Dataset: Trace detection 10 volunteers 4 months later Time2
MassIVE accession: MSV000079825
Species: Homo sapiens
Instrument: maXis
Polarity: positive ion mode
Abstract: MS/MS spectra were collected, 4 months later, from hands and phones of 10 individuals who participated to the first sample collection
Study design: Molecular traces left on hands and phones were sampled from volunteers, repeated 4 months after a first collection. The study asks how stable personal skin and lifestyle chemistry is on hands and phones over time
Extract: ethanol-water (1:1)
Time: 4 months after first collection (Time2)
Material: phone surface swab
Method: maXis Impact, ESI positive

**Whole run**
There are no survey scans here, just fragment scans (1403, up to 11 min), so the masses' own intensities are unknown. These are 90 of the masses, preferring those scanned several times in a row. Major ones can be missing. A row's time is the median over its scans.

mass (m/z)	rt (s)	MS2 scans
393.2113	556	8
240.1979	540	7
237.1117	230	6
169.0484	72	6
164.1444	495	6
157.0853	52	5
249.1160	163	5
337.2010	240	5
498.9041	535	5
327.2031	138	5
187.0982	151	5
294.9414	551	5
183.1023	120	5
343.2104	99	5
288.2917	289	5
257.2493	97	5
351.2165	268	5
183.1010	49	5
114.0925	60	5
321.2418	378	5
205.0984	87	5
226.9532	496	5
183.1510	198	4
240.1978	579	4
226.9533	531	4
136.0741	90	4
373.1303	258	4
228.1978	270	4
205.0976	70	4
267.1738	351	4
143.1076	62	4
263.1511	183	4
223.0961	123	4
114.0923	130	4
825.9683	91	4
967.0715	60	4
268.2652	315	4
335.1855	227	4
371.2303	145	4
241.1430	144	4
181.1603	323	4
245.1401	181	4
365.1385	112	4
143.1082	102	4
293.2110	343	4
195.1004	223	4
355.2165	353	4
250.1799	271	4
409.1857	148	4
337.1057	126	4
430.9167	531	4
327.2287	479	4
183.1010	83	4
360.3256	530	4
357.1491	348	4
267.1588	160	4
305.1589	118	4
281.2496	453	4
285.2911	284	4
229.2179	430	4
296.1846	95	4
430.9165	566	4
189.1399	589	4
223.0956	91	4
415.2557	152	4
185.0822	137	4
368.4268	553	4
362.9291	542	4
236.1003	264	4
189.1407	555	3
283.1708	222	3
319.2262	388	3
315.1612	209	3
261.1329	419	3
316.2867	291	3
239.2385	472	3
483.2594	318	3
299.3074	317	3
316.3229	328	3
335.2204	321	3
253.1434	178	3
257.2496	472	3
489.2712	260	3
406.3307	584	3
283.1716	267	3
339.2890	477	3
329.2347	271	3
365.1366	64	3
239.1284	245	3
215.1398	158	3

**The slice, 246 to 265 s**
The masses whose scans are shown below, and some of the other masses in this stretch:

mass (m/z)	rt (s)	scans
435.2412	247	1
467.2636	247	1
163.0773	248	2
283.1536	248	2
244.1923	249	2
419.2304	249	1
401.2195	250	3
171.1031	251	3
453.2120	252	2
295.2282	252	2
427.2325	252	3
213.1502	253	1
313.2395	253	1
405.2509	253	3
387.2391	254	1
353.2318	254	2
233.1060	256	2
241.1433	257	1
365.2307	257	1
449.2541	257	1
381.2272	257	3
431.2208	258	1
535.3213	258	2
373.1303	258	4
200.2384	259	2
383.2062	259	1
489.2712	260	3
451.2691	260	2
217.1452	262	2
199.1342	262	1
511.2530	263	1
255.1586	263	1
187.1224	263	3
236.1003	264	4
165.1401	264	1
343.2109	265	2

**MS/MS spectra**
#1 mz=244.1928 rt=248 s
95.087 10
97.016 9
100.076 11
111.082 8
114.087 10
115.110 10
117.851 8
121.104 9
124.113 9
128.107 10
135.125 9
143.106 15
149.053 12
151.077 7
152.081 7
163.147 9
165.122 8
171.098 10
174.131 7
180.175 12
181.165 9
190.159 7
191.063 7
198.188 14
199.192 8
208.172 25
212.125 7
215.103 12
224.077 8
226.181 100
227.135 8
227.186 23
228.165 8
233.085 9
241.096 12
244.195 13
Ion C13H26NO3+, likely [M+H]+ of C13H25NO3; structure open. Estimated probability 0.74.
Ranked candidates for C13H25NO3 [M+H]+:
N-Undecanoylglycine, CCCCCCCCCCC(=O)NCC(=O)O 0.41
something else 0.59
Peak formulas, by exact mass:
95.087 C7H11+ (C6H15NO3 lost)
100.076 C5H10NO+ (C8H16O2 lost)
115.110 C7H15O+ (C6H11NO2 lost)
124.113 C8H14N+ (C5H12O3 lost)
128.107 C7H14NO+ (C6H12O2 lost)
143.106 C8H15O2+ (C5H11NO lost)
163.147 C12H19+
180.175 C12H22N+ (CH2O2 + H2O lost)
190.159 C13H20N+ (3 H2O lost)
226.181 C13H24NO2+ (H2O lost)

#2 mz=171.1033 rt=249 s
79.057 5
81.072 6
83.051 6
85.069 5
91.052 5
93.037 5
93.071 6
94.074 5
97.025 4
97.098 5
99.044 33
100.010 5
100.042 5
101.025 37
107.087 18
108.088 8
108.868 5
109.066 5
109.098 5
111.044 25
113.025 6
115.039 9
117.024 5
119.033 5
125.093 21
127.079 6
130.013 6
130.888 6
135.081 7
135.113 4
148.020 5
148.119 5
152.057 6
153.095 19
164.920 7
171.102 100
Ion C9H15O3+, likely [M+H]+ of C9H14O3; structure open.

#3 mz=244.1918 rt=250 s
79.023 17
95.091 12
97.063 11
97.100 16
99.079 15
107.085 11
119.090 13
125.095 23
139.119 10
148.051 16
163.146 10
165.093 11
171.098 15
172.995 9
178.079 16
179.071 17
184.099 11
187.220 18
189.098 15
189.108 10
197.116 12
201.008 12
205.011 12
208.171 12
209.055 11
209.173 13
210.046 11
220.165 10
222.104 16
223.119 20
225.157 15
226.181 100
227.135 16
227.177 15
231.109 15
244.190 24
Best ion formula, uncertain: C13H26NO3+. Some main peaks are unassigned, so the spectrum may be mixed.

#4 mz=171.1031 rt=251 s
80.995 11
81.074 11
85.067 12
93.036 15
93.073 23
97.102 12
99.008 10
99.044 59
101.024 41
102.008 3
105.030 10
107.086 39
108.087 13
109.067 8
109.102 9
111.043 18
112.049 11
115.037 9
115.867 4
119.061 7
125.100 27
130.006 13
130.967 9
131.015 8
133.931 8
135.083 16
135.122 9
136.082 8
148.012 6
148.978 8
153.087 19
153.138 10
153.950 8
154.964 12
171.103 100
Best ion formula, uncertain: C9H15O3+.

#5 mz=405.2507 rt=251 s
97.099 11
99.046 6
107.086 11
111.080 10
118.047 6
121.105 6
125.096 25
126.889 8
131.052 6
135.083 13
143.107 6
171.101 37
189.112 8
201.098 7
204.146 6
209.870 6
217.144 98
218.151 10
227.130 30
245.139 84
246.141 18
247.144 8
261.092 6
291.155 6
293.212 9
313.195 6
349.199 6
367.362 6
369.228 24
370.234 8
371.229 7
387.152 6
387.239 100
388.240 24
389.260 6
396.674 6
Best ion formula, uncertain: C20H37O8+.
Peak formulas, by exact mass:
97.099 C7H13+
107.086 C8H11+
111.080 C7H11O+
125.096 C8H13O+
143.107 C8H15O2+
171.101 C9H15O3+
189.112 C9H17O4+
217.144 C11H21O4+ (C9H16O4 lost)
227.130 C12H19O4+ (C8H18O4 lost)
245.139 C12H21O5+ (C8H16O3 lost)
291.155 C17H23O4+
293.212 C18H29O3+
369.228 C20H33O6+ (2 H2O lost)
387.239 C20H35O7+ (H2O lost)

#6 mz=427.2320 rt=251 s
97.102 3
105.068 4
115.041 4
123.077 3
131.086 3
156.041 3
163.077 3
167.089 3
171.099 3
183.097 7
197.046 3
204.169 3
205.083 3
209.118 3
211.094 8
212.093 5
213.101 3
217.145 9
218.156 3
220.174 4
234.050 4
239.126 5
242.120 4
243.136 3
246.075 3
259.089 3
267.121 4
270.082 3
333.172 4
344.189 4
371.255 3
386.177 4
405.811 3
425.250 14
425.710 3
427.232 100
Ion formula C20H36NaO8+; adduct and structure open. Another ion of the same compound would help confirm this.

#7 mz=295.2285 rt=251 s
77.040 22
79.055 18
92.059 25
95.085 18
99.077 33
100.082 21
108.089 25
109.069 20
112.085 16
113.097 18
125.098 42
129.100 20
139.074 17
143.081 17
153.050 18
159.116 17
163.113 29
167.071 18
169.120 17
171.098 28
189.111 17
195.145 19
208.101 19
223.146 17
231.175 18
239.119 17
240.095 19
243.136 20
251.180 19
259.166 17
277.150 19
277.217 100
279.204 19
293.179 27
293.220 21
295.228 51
Best ion formula, uncertain: C18H31O3+. Some main peaks are unassigned, so the spectrum may be mixed.

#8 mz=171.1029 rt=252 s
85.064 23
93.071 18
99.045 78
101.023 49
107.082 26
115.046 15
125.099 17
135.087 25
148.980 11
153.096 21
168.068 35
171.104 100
Best ion formula, uncertain: C9H15O3+. Estimated probability 0.65.
Ranked candidates for C9H14O3 [M+H]+:
5-methyl-3-(2-oxobutyl)-dihydrofuran-2-one, CCC(=O)CC1CC(C)OC1=O 0.08
nonane-2,5,8-trione, CC(=O)CCC(=O)CCC(C)=O 0.03
something else 0.89
Peak formulas, by exact mass:
85.064 C5H9O+ (C4H6O2 lost)
93.071 C7H9+ (C2H6O3 lost)
99.045 C5H7O2+ (C4H8O lost)
101.023 C4H5O3+ (C5H10 lost)

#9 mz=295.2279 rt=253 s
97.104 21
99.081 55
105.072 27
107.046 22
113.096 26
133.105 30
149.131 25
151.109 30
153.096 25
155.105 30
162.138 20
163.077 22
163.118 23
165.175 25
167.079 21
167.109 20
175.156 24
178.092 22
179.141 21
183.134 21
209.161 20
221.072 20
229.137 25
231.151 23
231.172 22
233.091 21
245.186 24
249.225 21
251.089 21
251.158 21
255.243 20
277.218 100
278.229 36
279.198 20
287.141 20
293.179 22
Best ion formula, uncertain: C18H31O3+. Some main peaks are unassigned, so the spectrum may be mixed.

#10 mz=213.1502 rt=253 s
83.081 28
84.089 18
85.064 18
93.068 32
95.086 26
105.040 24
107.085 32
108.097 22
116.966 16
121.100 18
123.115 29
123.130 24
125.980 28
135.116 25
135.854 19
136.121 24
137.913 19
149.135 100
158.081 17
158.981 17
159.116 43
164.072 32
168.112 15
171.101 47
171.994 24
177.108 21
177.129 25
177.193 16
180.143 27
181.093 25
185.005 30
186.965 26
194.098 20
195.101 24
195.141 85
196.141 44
Best ion formula, uncertain: C12H21O3+. Some main peaks are unassigned, so the spectrum may be mixed.

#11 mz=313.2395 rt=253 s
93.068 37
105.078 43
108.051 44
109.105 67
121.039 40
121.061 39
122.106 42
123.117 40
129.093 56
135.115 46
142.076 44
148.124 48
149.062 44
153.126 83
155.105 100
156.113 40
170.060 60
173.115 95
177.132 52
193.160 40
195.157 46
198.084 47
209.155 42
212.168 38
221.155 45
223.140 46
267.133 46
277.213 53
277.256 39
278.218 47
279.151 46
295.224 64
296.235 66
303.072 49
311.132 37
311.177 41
Best ion formula, uncertain: C18H33O4+. Some main peaks are unassigned, so the spectrum may be mixed.

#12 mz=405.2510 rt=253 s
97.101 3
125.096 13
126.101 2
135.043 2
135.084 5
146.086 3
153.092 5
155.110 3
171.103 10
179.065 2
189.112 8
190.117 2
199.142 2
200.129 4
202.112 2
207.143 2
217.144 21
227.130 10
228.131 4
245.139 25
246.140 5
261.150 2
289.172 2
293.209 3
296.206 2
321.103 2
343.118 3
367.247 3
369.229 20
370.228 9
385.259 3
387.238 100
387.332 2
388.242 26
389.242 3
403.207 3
Best ion formula, uncertain: C20H37O8+.
Peak formulas, by exact mass:
125.096 C8H13O+
153.092 C9H13O2+
171.103 C9H15O3+
189.112 C9H17O4+
217.144 C11H21O4+ (C9H16O4 lost)
227.130 C12H19O4+ (C8H18O4 lost)
245.139 C12H21O5+ (C8H16O3 lost)
369.229 C20H33O6+ (2 H2O lost)
387.238 C20H35O7+ (H2O lost)

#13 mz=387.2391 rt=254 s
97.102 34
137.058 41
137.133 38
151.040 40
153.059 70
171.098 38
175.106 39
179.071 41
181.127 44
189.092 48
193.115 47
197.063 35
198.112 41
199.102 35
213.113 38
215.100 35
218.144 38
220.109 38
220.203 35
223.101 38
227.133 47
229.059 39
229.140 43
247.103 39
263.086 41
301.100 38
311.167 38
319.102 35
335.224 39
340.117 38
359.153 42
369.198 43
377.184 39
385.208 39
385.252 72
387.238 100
Best ion formula, uncertain: C20H35O7+. Another ion of the same compound would help confirm this. Some main peaks are unassigned, so the spectrum may be mixed.

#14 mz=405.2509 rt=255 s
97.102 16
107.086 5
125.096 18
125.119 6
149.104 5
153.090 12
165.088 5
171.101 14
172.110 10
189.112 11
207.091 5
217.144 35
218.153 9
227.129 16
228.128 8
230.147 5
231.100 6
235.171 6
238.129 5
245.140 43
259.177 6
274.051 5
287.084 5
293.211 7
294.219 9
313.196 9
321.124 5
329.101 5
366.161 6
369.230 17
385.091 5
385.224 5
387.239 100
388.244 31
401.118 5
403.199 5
Best ion formula, uncertain: C20H37O8+.
Peak formulas, by exact mass:
97.102 C7H13+
107.086 C8H11+
125.096 C8H13O+
153.090 C9H13O2+
171.101 C9H15O3+
189.112 C9H17O4+
217.144 C11H21O4+ (C9H16O4 lost)
227.129 C12H19O4+ (C8H18O4 lost)
245.140 C12H21O5+ (C8H16O3 lost)
293.211 C18H29O3+
369.230 C20H33O6+ (2 H2O lost)
387.239 C20H35O7+ (H2O lost)

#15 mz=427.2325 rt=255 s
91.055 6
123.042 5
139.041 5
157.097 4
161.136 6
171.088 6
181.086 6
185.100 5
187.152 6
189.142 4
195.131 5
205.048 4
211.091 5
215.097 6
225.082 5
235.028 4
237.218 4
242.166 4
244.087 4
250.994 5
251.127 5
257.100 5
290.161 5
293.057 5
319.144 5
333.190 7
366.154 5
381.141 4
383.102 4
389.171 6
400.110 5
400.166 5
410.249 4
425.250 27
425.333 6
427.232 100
Best ion formula, uncertain: C20H36NaO8+. Another ion of the same compound would help confirm this.

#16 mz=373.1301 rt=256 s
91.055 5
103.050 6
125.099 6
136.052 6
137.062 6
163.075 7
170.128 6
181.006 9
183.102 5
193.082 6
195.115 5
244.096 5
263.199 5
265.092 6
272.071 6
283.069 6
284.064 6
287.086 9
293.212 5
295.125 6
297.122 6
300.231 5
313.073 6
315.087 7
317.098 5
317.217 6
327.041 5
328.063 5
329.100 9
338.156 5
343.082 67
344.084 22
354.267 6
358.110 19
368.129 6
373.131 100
Best ion formula, uncertain: C20H21O7+. Estimated probability 0.57.
Peak formulas, by exact mass:
91.055 C7H7+
163.075 C10H11O2+
183.102 C10H15O3+ (C10H6O4 lost)
195.115 C15H15+ (C5H6O7 lost)
313.073 C17H13O6+ (C3H8O lost)
315.087 C17H15O6+ (C3H6O lost)
329.100 C18H17O6+ (C2H4O lost)
343.082 C18H15O7+ (C2H6 lost)
373.131 C20H21O7+ precursor

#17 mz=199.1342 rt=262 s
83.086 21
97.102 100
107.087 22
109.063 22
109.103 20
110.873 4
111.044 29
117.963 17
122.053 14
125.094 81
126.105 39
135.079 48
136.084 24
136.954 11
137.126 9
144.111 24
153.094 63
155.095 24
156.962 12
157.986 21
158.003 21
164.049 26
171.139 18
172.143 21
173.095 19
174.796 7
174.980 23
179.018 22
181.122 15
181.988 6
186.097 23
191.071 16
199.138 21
Best ion formula, uncertain: C11H19O3+.

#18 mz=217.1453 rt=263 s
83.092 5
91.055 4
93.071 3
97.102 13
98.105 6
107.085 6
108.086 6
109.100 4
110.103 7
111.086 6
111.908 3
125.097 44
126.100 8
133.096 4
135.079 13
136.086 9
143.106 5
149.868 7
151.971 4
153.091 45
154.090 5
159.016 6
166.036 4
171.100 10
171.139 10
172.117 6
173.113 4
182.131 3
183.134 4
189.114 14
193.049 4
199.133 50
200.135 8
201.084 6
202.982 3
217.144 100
[M+H]+ of C11H20O4; best candidate, uncertain: azelaic acid monoethyl ester, CCOC(=O)CCCCCCCC(=O)O. Estimated probability 0.52.
Ranked candidates for C11H20O4 [M+H]+:
azelaic acid monoethyl ester, CCOC(=O)CCCCCCCC(=O)O 0.52
Undecanedioic acid, O=C(O)CCCCCCCCCC(=O)O 0.03
something else 0.45
Peak formulas, by exact mass:
91.055 C7H7+
93.071 C7H9+
97.102 C7H13+ (C4H8O4 lost)
107.085 C8H11+
109.100 C8H13+ (C3H8O4 lost)
125.097 C8H13O+ (C3H8O3 lost)
135.079 C9H11O+
143.106 C8H15O2+ (C3H6O2 lost)
153.091 C9H13O2+
171.100 C9H15O3+ (C2H6O lost)
171.139 C10H19O2+ (CH2O2 lost)
189.114 C9H17O4+ (C2H4 lost)
199.133 C11H19O3+ (H2O lost)
217.144 C11H21O4+ precursor

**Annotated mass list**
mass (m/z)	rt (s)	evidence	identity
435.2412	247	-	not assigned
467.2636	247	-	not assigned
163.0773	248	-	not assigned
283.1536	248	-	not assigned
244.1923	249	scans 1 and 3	probably C13H25NO3 [M+H]+
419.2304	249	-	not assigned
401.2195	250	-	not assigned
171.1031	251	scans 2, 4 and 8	probably C9H14O3 [M+H]+
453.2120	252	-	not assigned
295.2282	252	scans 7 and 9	tentatively C18H31O3+ (the spectrum may be mixed)
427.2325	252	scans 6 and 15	probably C20H36NaO8+
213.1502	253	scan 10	tentatively C12H21O3+ (the spectrum may be mixed)
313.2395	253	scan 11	tentatively C18H33O4+ (the spectrum may be mixed)
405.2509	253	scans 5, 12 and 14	tentatively C20H37O8+
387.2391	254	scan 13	tentatively C20H35O7+ (the spectrum may be mixed)
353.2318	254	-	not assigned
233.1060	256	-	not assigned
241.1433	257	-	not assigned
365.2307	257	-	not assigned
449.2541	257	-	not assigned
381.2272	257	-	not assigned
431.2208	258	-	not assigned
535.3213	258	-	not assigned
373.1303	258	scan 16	tentatively C20H21O7+
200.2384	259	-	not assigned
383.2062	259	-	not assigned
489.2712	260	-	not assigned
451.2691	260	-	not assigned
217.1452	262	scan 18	tentatively azelaic acid monoethyl ester, C11H20O4 [M+H]+
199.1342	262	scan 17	tentatively C11H19O3+
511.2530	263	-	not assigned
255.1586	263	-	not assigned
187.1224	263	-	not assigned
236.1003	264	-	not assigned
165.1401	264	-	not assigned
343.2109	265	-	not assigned